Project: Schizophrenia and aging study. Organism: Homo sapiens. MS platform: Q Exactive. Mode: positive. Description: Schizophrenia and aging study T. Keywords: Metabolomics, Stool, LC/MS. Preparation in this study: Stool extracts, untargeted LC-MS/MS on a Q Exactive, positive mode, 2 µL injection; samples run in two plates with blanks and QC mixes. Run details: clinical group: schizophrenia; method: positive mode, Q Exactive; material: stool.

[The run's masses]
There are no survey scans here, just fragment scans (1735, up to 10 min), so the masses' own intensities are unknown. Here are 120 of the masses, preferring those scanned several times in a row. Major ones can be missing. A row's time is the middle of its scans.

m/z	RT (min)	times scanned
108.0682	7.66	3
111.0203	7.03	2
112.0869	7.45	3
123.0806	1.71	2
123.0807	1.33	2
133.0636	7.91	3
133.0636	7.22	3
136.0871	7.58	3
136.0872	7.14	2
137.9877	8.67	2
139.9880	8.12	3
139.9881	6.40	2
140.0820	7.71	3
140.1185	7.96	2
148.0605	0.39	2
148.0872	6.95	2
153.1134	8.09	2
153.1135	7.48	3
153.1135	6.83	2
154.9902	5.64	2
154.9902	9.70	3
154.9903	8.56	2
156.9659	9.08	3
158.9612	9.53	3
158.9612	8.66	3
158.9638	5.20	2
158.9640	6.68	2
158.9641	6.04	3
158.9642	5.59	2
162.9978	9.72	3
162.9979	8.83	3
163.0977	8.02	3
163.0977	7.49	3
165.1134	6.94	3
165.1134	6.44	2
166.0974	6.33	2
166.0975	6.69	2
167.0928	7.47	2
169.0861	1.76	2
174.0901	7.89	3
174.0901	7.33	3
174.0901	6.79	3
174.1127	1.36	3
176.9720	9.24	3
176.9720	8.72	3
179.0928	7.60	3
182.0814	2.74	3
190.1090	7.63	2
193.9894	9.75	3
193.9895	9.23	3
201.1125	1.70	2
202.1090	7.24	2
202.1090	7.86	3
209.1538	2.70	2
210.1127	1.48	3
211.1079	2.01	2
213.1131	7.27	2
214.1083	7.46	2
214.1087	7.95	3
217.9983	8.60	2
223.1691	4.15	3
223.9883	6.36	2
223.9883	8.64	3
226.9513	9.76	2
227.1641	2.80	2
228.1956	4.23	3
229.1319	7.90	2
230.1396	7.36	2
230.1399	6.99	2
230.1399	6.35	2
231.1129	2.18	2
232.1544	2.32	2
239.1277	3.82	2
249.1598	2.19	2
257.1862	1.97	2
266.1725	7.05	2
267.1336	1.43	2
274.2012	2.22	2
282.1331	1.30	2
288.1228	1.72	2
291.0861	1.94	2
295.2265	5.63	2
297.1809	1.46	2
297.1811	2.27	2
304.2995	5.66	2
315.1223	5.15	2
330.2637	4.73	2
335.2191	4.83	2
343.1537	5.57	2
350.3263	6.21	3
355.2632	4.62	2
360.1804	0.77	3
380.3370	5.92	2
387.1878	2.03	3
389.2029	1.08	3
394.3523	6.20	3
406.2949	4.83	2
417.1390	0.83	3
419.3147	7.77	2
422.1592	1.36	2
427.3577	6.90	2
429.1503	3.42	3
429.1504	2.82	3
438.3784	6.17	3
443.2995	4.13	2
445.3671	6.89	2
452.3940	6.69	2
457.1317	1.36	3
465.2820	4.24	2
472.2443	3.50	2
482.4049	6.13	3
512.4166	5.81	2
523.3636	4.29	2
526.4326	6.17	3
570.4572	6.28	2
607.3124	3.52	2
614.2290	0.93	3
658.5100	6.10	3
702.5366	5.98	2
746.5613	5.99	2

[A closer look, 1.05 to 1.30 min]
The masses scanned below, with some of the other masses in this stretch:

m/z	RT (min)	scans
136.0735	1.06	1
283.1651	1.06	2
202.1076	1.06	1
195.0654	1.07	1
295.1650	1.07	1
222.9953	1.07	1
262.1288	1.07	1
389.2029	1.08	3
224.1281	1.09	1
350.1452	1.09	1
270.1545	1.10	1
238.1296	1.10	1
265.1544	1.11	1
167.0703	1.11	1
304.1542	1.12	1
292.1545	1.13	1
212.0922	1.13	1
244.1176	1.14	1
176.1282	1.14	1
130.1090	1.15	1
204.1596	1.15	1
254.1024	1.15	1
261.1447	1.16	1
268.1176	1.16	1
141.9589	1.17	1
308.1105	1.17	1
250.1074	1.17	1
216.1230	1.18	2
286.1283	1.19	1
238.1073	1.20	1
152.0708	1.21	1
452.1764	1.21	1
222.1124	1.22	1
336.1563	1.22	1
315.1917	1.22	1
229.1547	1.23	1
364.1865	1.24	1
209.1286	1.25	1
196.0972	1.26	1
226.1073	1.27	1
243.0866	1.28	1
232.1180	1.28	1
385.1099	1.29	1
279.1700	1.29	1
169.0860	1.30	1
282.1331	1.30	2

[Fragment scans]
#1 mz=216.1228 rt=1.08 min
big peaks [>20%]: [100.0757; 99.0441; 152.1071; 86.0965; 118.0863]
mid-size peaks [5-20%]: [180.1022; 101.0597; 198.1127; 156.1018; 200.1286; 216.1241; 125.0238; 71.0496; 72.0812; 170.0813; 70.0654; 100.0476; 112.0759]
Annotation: Composition C10H18NO4+; not identified further.
Peaks:
70.0654 = C4H8N+ (loss of C6H10O4)
71.0496 = C4H7O+ (loss of C6H11NO3)
72.0812 = C4H10N+ (loss of C6H8O4)
86.0965 = C5H12N+ (loss of C5H6O4)
99.0441 = C5H7O2+ (loss of C5H11NO2)
100.0757 = C5H10NO+ (loss of C5H8O3)
101.0597 = C5H9O2+ (loss of C5H9NO2)
112.0759 = C6H10NO+ (loss of C4H8O3)
118.0863 = C5H12NO2+ (loss of C5H6O2)
152.1071 = C9H14NO+ (loss of CH2O2 + H2O)
156.1018 = C8H14NO2+ (loss of C2H4O2)
170.0813 = C8H12NO3+ (loss of C2H6O)
180.1022 = C10H14NO2+ (loss of 2 H2O)
198.1127 = C10H16NO3+ (loss of H2O)
216.1241 = C10H18NO4+ precursor

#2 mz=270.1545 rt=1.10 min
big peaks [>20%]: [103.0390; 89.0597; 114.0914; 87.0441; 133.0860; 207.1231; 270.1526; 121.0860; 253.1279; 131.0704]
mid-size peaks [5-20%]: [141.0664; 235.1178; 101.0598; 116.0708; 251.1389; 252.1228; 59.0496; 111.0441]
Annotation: Tentative composition C10H24NO7+.
Peaks:
59.0496 = C3H7O+
87.0441 = C4H7O2+
89.0597 = C4H9O2+ (loss of C6H15NO5)
101.0598 = C5H9O2+
103.0390 = C4H7O3+
111.0441 = C6H7O2+
114.0914 = C6H12NO+
116.0708 = C5H10NO2+
121.0860 = C5H13O3+ (loss of C5H11NO4)
131.0704 = C6H11O3+
133.0860 = C6H13O3+ (loss of C4H11NO4)
207.1231 = C9H19O5+ (loss of CH5NO2)
235.1178 = C10H19O6+ (loss of H2O + NH3)
253.1279 = C10H21O7+ (loss of NH3)
270.1526 = C10H24NO7+ precursor

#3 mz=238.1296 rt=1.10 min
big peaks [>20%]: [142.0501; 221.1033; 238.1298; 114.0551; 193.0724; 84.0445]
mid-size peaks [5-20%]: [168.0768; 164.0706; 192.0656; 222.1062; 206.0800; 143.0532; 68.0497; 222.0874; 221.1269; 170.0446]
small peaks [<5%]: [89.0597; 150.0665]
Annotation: Precursor loses NH3 to 221.1033, C2H7N to 193.0724. By mass alone: 168.0768 C7H10N3O2+.

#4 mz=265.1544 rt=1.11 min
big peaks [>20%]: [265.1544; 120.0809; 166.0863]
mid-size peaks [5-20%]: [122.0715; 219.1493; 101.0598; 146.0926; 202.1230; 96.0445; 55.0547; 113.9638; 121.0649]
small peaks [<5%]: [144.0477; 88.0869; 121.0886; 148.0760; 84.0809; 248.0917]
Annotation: Likely formula C14H20N2O3 ([M+H]+, ion C14H21N2O3+).
Peaks:
55.0547 = C4H7+
84.0809 = C5H10N+ (loss of C9H11NO3)
96.0445 = C5H6NO+ (loss of C9H15NO2)
101.0598 = C5H9O2+ (loss of C9H12N2O)
120.0809 = C8H10N+ (loss of C6H11NO3)
121.0649 = C8H9O+ (loss of C6H12N2O2)
121.0886 = C8H11N+•
148.0760 = C9H10NO+ (loss of C5H11NO2)
166.0863 = C9H12NO2+ (loss of C5H9NO)
202.1230 = C13H16NO+ (loss of CH5NO2)
219.1493 = C13H19N2O+ (loss of CH2O2)
265.1544 = C14H21N2O3+ precursor
Possible structures for C14H20N2O3 [M+H]+ (probability):
2-(5-aminopentanoylamino)-3-phenylpropanoic acid, NCCCCC(=O)NC(Cc1ccccc1)C(=O)O: 0.28
Valylphenylalanine, CC(C)C(N)C(=O)NC(Cc1ccccc1)C(=O)O: 0.06
CC(C)C(NC(=O)CNCc1ccccc1)C(=O)O: 0.03
not listed: 0.63

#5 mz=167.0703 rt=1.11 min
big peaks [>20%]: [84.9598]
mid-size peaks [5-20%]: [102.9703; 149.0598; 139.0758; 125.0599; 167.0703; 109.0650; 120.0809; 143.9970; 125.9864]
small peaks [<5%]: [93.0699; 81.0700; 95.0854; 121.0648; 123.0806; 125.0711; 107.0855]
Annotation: Likely formula C9H10O3 ([M+H]+, ion C9H11O3+). Some main peaks are unassigned, so the spectrum may be mixed.

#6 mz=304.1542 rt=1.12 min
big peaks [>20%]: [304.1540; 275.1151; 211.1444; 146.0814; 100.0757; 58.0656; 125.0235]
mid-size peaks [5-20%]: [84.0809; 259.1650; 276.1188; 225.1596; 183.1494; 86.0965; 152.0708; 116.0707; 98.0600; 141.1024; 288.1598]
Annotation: Tentative composition C17H22NO4+.
Peaks:
58.0656 = C3H8N+
84.0809 = C5H10N+
86.0965 = C5H12N+
98.0600 = C5H8NO+
100.0757 = C5H10NO+
116.0707 = C5H10NO2+ (loss of C12H12O2)
125.0235 = C6H5O3+ (loss of C11H17NO)
146.0814 = C6H12NO3+ (loss of C11H10O)
152.0708 = C8H10NO2+ (loss of C9H12O2)
275.1151 = C15H17NO4+•
304.1540 = C17H22NO4+ precursor

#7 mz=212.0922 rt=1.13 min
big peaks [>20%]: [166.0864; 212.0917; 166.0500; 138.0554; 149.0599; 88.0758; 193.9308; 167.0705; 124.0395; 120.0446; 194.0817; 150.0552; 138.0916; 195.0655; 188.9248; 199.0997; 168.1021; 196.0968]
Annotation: Likely formula C10H13NO4 ([M+H]+, ion C10H14NO4+).
Peaks:
88.0758 = C4H10NO+ (loss of C6H4O3)
120.0446 = C7H6NO+ (loss of C3H8O3)
124.0395 = C6H6NO2+ (loss of C4H8O2)
138.0554 = C7H8NO2+ (loss of C3H6O2)
138.0916 = C8H12NO+ (loss of C2H2O3)
149.0599 = C9H9O2+ (loss of CH5NO2)
150.0552 = C8H8NO2+ (loss of C2H6O2)
166.0500 = C8H8NO3+ (loss of C2H6O)
166.0864 = C9H12NO2+ (loss of CH2O2)
167.0705 = C9H11O3+ (loss of CH3NO)
168.1021 = C9H14NO2+ (loss of CO2)
194.0817 = C10H12NO3+ (loss of H2O)
195.0655 = C10H11O4+ (loss of NH3)
212.0917 = C10H14NO4+ precursor

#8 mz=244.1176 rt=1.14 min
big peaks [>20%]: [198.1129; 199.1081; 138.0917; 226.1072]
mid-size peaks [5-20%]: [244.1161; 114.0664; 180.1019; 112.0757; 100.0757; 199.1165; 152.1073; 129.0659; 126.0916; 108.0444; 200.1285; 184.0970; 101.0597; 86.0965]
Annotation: Likely formula C11H17NO5 ([M+H]+, ion C11H18NO5+).
Peaks:
86.0965 = C5H12N+ (loss of C6H6O5)
100.0757 = C5H10NO+ (loss of C6H8O4)
101.0597 = C5H9O2+ (loss of C6H9NO3)
108.0444 = C6H6NO+ (loss of C5H12O4)
112.0757 = C6H10NO+ (loss of C5H8O4)
126.0916 = C7H12NO+ (loss of C4H6O4)
138.0917 = C8H12NO+ (loss of C3H6O4)
152.1073 = C9H14NO+ (loss of C2H4O4)
180.1019 = C10H14NO2+ (loss of CH2O2 + H2O)
184.0970 = C9H14NO3+ (loss of C2H4O2)
198.1129 = C10H16NO3+ (loss of CH2O2)
200.1285 = C10H18NO3+ (loss of CO2)
226.1072 = C11H16NO4+ (loss of H2O)
244.1161 = C11H18NO5+ precursor
Possible structures for C11H17NO5 [M+H]+ (probability):
O=C(O)CCCC(C(=O)O)N1CCCCC1=O (in silico): 0.08
CC(C)C(NC(=O)CC=CCC(=O)O)C(=O)O (in silico): 0.05
not listed: 0.87

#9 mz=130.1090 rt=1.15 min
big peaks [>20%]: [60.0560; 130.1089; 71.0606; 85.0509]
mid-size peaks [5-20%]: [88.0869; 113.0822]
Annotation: Composition C4H12N5+; not identified further.
Peaks:
71.0606 = C3H7N2+ (loss of CH5N3)
88.0869 = C3H10N3+ (loss of CH2N2)
113.0822 = C4H9N4+ (loss of NH3)
130.1089 = C4H12N5+ precursor

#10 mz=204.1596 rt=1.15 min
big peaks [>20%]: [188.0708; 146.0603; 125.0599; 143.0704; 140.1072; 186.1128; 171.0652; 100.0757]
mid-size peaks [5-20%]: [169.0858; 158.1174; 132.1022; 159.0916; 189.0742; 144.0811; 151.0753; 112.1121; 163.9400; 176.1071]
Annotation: Composition C10H22NO3+; not identified further. A better scan would help confirm this. Some main peaks are unassigned, so the spectrum may be mixed.

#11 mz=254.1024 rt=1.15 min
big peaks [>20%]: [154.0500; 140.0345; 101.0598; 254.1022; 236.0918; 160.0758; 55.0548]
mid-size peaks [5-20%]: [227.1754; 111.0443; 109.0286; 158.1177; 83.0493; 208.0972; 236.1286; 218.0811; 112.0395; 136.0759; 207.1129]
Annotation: Likely formula C12H15NO5 ([M+H]+, ion C12H16NO5+).
Peaks:
55.0548 = C4H7+ (loss of C8H9NO5)
83.0493 = C5H7O+ (loss of C7H9NO4)
101.0598 = C5H9O2+ (loss of C7H7NO3)
109.0286 = C6H5O2+ (loss of C6H11NO3)
111.0443 = C6H7O2+ (loss of C6H9NO3)
112.0395 = C5H6NO2+ (loss of C7H10O3)
136.0759 = C8H10NO+ (loss of C4H6O4)
140.0345 = C6H6NO3+ (loss of C6H10O2)
154.0500 = C7H8NO3+ (loss of C5H8O2)
160.0758 = C10H10NO+ (loss of C2H6O4)
208.0972 = C11H14NO3+ (loss of CH2O2)
218.0811 = C12H12NO3+ (loss of 2 H2O)
236.0918 = C12H14NO4+ (loss of H2O)
254.1022 = C12H16NO5+ precursor

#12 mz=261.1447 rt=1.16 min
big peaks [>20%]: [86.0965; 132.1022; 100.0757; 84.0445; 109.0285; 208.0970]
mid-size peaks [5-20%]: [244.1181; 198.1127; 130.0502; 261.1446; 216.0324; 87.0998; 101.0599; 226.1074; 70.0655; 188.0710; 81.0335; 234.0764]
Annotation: [M+H]+ of C11H20N2O5. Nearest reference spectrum gamma-Glutamylleucine, CC(C)CC(N=C(O)CCC(N)C(=O)O)C(=O)O; the fit is partial, so an isomer is as likely.
Peaks:
84.0445 = C4H6NO+ (loss of C7H15NO4)
86.0965 = C5H12N+ (loss of C6H9NO5)
130.0502 = C5H8NO3+ (loss of C6H13NO2)
132.1022 = C6H14NO2+ (loss of C5H7NO3)
198.1127 = C10H16NO3+ (loss of CH5NO2)
244.1181 = C11H18NO5+ (loss of NH3)
261.1446 = C11H21N2O5+ precursor

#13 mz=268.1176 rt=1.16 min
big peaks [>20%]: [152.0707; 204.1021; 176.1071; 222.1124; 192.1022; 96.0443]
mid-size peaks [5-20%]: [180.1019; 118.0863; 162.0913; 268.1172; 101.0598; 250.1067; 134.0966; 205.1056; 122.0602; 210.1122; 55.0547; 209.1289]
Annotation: Likely formula C13H17NO5 ([M+H]+, ion C13H18NO5+).
Peaks:
55.0547 = C4H7+
96.0443 = C5H6NO+ (loss of C8H12O4)
101.0598 = C5H9O2+ (loss of C8H9NO3)
118.0863 = C5H12NO2+ (loss of C8H6O3)
122.0602 = C7H8NO+ (loss of C6H10O4)
134.0966 = C9H12N+ (loss of C4H6O5)
152.0707 = C8H10NO2+ (loss of C5H8O3)
162.0913 = C10H12NO+ (loss of C3H6O4)
176.1071 = C11H14NO+ (loss of C2H4O4)
180.1019 = C10H14NO2+ (loss of C3H4O3)
192.1022 = C11H14NO2+ (loss of C2H4O3)
204.1021 = C12H14NO2+ (loss of CH2O2 + H2O)
210.1122 = C11H16NO3+ (loss of C2H2O2)
222.1124 = C12H16NO3+ (loss of CH2O2)
250.1067 = C13H16NO4+ (loss of H2O)
268.1172 = C13H18NO5+ precursor

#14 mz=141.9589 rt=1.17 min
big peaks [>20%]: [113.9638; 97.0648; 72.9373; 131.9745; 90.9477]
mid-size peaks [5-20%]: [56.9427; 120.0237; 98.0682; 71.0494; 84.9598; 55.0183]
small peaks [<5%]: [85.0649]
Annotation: Probably not a sample metabolite as such: iron adduct ion, FeC3H4NO2+.

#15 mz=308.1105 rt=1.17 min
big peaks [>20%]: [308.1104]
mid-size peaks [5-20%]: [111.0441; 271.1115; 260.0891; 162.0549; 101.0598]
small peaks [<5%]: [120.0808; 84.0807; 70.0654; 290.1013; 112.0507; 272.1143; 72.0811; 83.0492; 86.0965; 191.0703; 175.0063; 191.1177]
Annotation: Precursor loses H2O to 290.1013. By mass alone: 120.0808 C8H10N+, 112.0507 C4H6N3O+, 111.0441 C6H7O2+, 101.0598 C5H9O2+, 86.0965 C5H12N+, 84.0807 C5H10N+, 83.0492 C5H7O+, 72.0811 C4H10N+, 70.0654 C4H8N+. Possible markers: 120.0808 (phenylalanine immonium), 86.0965 (leucine or isoleucine immonium), 84.0807 (lysine or pipecolate immonium).

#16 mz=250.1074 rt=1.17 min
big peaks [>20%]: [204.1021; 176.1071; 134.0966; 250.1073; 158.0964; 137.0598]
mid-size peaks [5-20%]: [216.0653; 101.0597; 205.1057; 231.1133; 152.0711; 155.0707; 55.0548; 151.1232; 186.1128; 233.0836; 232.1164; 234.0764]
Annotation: Appears at about the same time as scan 13, and together they fit one molecule, C13H17NO5, as [M+H]+ there and [M+H-H2O]+ here. So this ion is probably C13H16NO4+.
Peaks:
55.0548 = C4H7+ (loss of C9H9NO4)
101.0597 = C5H9O2+ (loss of C8H7NO2)
134.0966 = C9H12N+ (loss of C4H4O4)
137.0598 = C8H9O2+ (loss of C5H7NO2)
152.0711 = C8H10NO2+ (loss of C5H6O2)
155.0707 = C8H11O3+ (loss of C5H5NO)
158.0964 = C11H12N+ (loss of C2H4O4)
176.1071 = C11H14NO+ (loss of C2H2O3)
204.1021 = C12H14NO2+ (loss of CH2O2)
216.0653 = C12H10NO3+
234.0764 = C12H12NO4+ (loss of CH4)
250.1073 = C13H16NO4+ precursor

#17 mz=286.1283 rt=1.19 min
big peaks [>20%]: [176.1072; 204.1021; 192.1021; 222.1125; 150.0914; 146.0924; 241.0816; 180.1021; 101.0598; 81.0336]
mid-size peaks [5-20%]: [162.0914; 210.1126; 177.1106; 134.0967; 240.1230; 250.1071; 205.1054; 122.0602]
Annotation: Likely formula C13H19NO6 ([M+H]+, ion C13H20NO6+).
Peaks:
81.0336 = C5H5O+
101.0598 = C5H9O2+ (loss of C8H11NO4)
122.0602 = C7H8NO+ (loss of C6H12O5)
134.0967 = C9H12N+ (loss of C4H8O6)
150.0914 = C9H12NO+ (loss of C4H8O5)
162.0914 = C10H12NO+ (loss of C3H8O5)
176.1072 = C11H14NO+ (loss of C2H6O5)
180.1021 = C10H14NO2+ (loss of C3H6O4)
192.1021 = C11H14NO2+ (loss of C2H6O4)
204.1021 = C12H14NO2+
210.1126 = C11H16NO3+ (loss of C2H4O3)
222.1125 = C12H16NO3+ (loss of CH2O2 + H2O)
240.1230 = C12H18NO4+ (loss of CH2O2)
250.1071 = C13H16NO4+ (loss of 2 H2O)

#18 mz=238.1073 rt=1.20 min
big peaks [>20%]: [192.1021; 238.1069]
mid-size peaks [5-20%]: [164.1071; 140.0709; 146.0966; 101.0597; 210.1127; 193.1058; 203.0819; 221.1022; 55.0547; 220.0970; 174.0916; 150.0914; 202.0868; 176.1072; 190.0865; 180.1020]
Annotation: Likely formula C12H15NO4 ([M+H]+, ion C12H16NO4+).
Peaks:
55.0547 = C4H7+ (loss of C8H9NO4)
101.0597 = C5H9O2+ (loss of C7H7NO2)
140.0709 = C7H10NO2+ (loss of C5H6O2)
146.0966 = C10H12N+ (loss of C2H4O4)
150.0914 = C9H12NO+ (loss of C3H4O3)
164.1071 = C10H14NO+ (loss of C2H2O3)
174.0916 = C11H12NO+ (loss of CH2O2 + H2O)
176.1072 = C11H14NO+ (loss of CH2O3)
180.1020 = C10H14NO2+ (loss of C2H2O2)
190.0865 = C11H12NO2+ (loss of CH4O2)
192.1021 = C11H14NO2+ (loss of CH2O2)
202.0868 = C12H12NO2+ (loss of 2 H2O)
210.1127 = C11H16NO3+ (loss of CO)
220.0970 = C12H14NO3+ (loss of H2O)
238.1069 = C12H16NO4+ precursor
Possible structures for C12H15NO4 [M+H]+ (probability):
CC1OC(=O)Cn2c(C=O)ccc2C(O)C1C: 0.05
Cc1ccc(C=O)n1CCCCC(=O)C(=O)O (in silico): 0.05
CC1OC(=O)C(n2c(C=O)ccc2CO)C1C: 0.04
not listed: 0.86

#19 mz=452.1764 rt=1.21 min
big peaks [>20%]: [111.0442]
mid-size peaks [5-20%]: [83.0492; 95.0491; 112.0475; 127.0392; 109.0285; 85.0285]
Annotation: Likely formula C18H26O12 ([M+NH4]+, ion C18H30NO12+).
Peaks:
83.0492 = C5H7O+
85.0285 = C4H5O2+
95.0491 = C6H7O+
109.0285 = C6H5O2+
111.0442 = C6H7O2+
127.0392 = C6H7O3+

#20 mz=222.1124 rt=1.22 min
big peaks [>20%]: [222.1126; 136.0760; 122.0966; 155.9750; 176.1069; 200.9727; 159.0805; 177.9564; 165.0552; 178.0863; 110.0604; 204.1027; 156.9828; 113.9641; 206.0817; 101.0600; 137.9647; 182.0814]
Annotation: Likely formula C12H15NO3 ([M+H]+, ion C12H16NO3+).
Peaks:
101.0600 = C5H9O2+ (loss of C7H7NO)
110.0604 = C6H8NO+ (loss of C6H8O2)
122.0966 = C8H12N+ (loss of C4H4O3)
136.0760 = C8H10NO+ (loss of C4H6O2)
159.0805 = C11H11O+ (loss of CH5NO2)
165.0552 = C9H9O3+ (loss of C3H7N)
176.1069 = C11H14NO+ (loss of CH2O2)
178.0863 = C10H12NO2+ (loss of C2H4O)
182.0814 = C9H12NO3+ (loss of C3H4)
204.1027 = C12H14NO2+ (loss of H2O)
206.0817 = C11H12NO3+ (loss of CH4)
222.1126 = C12H16NO3+ precursor

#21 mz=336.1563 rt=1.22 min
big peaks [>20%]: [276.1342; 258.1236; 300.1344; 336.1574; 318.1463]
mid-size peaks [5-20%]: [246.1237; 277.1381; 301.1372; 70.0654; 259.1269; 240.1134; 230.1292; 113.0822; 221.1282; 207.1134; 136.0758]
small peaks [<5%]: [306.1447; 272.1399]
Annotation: Likely formula C16H21N3O5 ([M+H]+, ion C16H22N3O5+).
Peaks:
70.0654 = C4H8N+
136.0758 = C8H10NO+
207.1134 = C11H15N2O2+ (loss of C5H7NO3)
221.1282 = C12H17N2O2+ (loss of C4H5NO3)
230.1292 = C13H16N3O+ (loss of C3H6O4)
240.1134 = C14H14N3O+
246.1237 = C13H16N3O2+ (loss of C3H6O3)
258.1236 = C14H16N3O2+ (loss of C2H6O3)
272.1399 = C15H18N3O2+ (loss of CH2O2 + H2O)
276.1342 = C14H18N3O3+ (loss of C2H4O2)
300.1344 = C16H18N3O3+ (loss of 2 H2O)
306.1447 = C15H20N3O4+ (loss of CH2O)
318.1463 = C16H20N3O4+ (loss of H2O)
336.1574 = C16H22N3O5+ precursor

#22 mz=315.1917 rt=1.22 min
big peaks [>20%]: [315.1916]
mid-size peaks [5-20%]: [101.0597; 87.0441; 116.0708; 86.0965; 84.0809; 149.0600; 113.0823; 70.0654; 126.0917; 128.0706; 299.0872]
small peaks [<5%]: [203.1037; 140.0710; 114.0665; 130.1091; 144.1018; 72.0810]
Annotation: Formula candidates: C15H27N2O5+ 0.21. By mass alone: 144.1018 C7H14NO2+, 140.0710 C7H10NO2+, 128.0706 C6H10NO2+, 126.0917 C7H12NO+, 116.0708 C5H10NO2+, 113.0823 C4H9N4+, 101.0597 C5H9O2+, 87.0441 C4H7O2+, 86.0965 C5H12N+, 84.0809 C5H10N+, 72.0810 C4H10N+, 70.0654 C4H8N+. Possible markers: 86.0965 (leucine or isoleucine immonium), 84.0809 (lysine or pipecolate immonium), 70.0654 (proline immonium).

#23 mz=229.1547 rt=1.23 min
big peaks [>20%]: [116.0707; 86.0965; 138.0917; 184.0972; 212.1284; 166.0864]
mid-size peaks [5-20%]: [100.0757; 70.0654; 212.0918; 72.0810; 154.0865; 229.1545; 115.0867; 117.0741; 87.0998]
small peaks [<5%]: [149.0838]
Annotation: Likely formula C11H20N2O3 ([M+H]+, ion C11H21N2O3+). Likely class: Carboxylic acids and derivatives.
Peaks:
70.0654 = C4H8N+ (loss of C7H13NO3)
72.0810 = C4H10N+ (loss of C7H11NO3)
86.0965 = C5H12N+ (loss of C6H9NO3)
100.0757 = C5H10NO+ (loss of C6H11NO2)
115.0867 = C5H11N2O+ (loss of C6H10O2)
116.0707 = C5H10NO2+ (loss of C6H11NO)
138.0917 = C8H12NO+ (loss of C3H9NO2)
154.0865 = C8H12NO2+ (loss of C3H9NO)
166.0864 = C9H12NO2+
184.0972 = C9H14NO3+ (loss of C2H7N)
212.1284 = C11H18NO3+ (loss of NH3)
229.1545 = C11H21N2O3+ precursor
Possible structures for C11H20N2O3 [M+H]+ (probability):
H-Ile-Pro-OH, CCC(C)C(N)C(=O)N1CCCC1C(=O)O: 0.09
Leucylproline, CC(C)CC(N)C(=O)N1CCCC1C(=O)O: 0.07
1-[(2S)-2-aminohexanoyl]pyrrolidine-2-carboxylic acid, CCCCC(N)C(=O)N1CCCC1C(=O)O: 0.04
not listed: 0.80

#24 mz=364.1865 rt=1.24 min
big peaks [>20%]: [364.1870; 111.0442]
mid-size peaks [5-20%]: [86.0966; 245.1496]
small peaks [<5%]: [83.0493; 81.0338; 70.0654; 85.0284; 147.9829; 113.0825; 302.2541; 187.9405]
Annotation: Tentatively OCc1ccc(CNC2(Cc3cc(CN4CCOCC4)on3)COC2)o1 (C18H25N3O5, [M+H]+).
Peaks:
70.0654 = C4H8N+
81.0338 = C5H5O+
83.0493 = C5H7O+
85.0284 = C4H5O2+
86.0966 = C5H12N+
111.0442 = C6H7O2+
245.1496 = C11H21N2O4+ (loss of C7H5NO)
364.1870 = C18H26N3O5+ precursor
Possible structures for C18H25N3O5 [M+H]+ (probability):
OCc1ccc(CNC2(Cc3cc(CN4CCOCC4)on3)COC2)o1: 0.68
not listed: 0.32

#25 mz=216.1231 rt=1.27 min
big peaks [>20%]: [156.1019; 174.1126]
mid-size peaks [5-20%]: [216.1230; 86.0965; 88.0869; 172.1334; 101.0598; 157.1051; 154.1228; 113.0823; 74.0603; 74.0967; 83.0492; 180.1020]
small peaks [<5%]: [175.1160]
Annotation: Likely formula C10H17NO4 ([M+H]+, ion C10H18NO4+).
Peaks:
74.0603 = C3H8NO+ (loss of C7H10O3)
74.0967 = C4H12N+ (loss of C6H6O4)
83.0492 = C5H7O+ (loss of C5H11NO3)
86.0965 = C5H12N+ (loss of C5H6O4)
101.0598 = C5H9O2+ (loss of C5H9NO2)
154.1228 = C9H16NO+ (loss of CH2O3)
156.1019 = C8H14NO2+ (loss of C2H4O2)
172.1334 = C9H18NO2+ (loss of CO2)
174.1126 = C8H16NO3+ (loss of C2H2O)
180.1020 = C10H14NO2+ (loss of 2 H2O)
216.1230 = C10H18NO4+ precursor

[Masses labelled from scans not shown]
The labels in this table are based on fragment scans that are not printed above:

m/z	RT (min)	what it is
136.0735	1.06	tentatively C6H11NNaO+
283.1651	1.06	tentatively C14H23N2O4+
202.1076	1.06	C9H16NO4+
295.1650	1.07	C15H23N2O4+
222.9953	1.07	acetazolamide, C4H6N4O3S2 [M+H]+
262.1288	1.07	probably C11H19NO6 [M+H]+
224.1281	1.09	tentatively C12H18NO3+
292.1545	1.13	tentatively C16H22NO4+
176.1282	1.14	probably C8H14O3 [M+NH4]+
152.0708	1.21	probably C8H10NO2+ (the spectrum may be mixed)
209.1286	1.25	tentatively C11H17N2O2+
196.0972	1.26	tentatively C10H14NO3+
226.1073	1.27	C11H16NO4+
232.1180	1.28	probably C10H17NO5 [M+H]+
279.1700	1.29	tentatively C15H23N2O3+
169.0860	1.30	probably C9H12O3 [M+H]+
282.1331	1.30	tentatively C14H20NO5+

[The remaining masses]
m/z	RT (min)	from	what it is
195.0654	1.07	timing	probably [M+H-NH3]+ of the molecule that gives 212.0922 (C10H13NO4)
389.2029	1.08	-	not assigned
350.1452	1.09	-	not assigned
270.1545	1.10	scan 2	tentatively C10H24NO7+
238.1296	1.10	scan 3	not assigned
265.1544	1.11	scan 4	probably C14H20N2O3 [M+H]+
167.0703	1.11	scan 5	probably C9H10O3 [M+H]+ (the spectrum may be mixed)
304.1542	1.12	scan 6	tentatively C17H22NO4+
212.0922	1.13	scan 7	probably C10H13NO4 [M+H]+
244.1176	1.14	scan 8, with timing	probably [M+H-NH3]+ of the molecule that gives 261.1447 (tentatively gamma-Glutamylleucine or an isomer)
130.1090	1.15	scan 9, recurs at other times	C4H12N5+ (perhaps background, or a peak's tail)
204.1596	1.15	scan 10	probably C10H22NO3+ (the spectrum may be mixed)
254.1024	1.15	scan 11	probably C12H15NO5 [M+H]+
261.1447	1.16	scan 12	tentatively gamma-Glutamylleucine or an isomer, C11H20N2O5 [M+H]+
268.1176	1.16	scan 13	probably C13H17NO5 [M+H]+
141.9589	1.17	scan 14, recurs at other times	probably an iron adduct ion (perhaps background, or a peak's tail)
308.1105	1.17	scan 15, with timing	probably [M+Na]+ of the molecule that gives 286.1283 (C13H19NO6)
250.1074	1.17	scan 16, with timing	probably [M+H-2H2O]+ of the molecule that gives 286.1283 (C13H19NO6)
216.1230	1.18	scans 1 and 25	probably C10H17NO4 [M+H]+
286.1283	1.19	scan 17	probably C13H19NO6 [M+H]+
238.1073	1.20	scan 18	probably C12H15NO4 [M+H]+
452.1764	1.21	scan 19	probably C18H26O12 [M+NH4]+
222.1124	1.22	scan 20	probably C12H15NO3 [M+H]+
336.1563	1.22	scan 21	probably C16H21N3O5 [M+H]+
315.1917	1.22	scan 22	not assigned
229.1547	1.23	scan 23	probably C11H20N2O3 [M+H]+
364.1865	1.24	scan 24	tentatively OCc1ccc(CNC2(Cc3cc(CN4CCOCC4)on3)COC2)o1, C18H25N3O5 [M+H]+
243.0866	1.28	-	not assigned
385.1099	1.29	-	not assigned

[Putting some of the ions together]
- At 1.13 min, 2 masses probably come from one molecule, C10H13NO4: 212.0922 [M+H]+ and 195.0654 [M+H-NH3]+.
- At 1.16 min, 2 masses probably come from one molecule, tentatively gamma-Glutamylleucine or an isomer (C11H20N2O5): 261.1447 [M+H]+ and 244.1176 [M+H-NH3]+.
- At 1.19 min, 3 masses probably come from one molecule, C13H19NO6: 286.1283 [M+H]+, 308.1105 [M+Na]+ and 250.1074 [M+H-2H2O]+.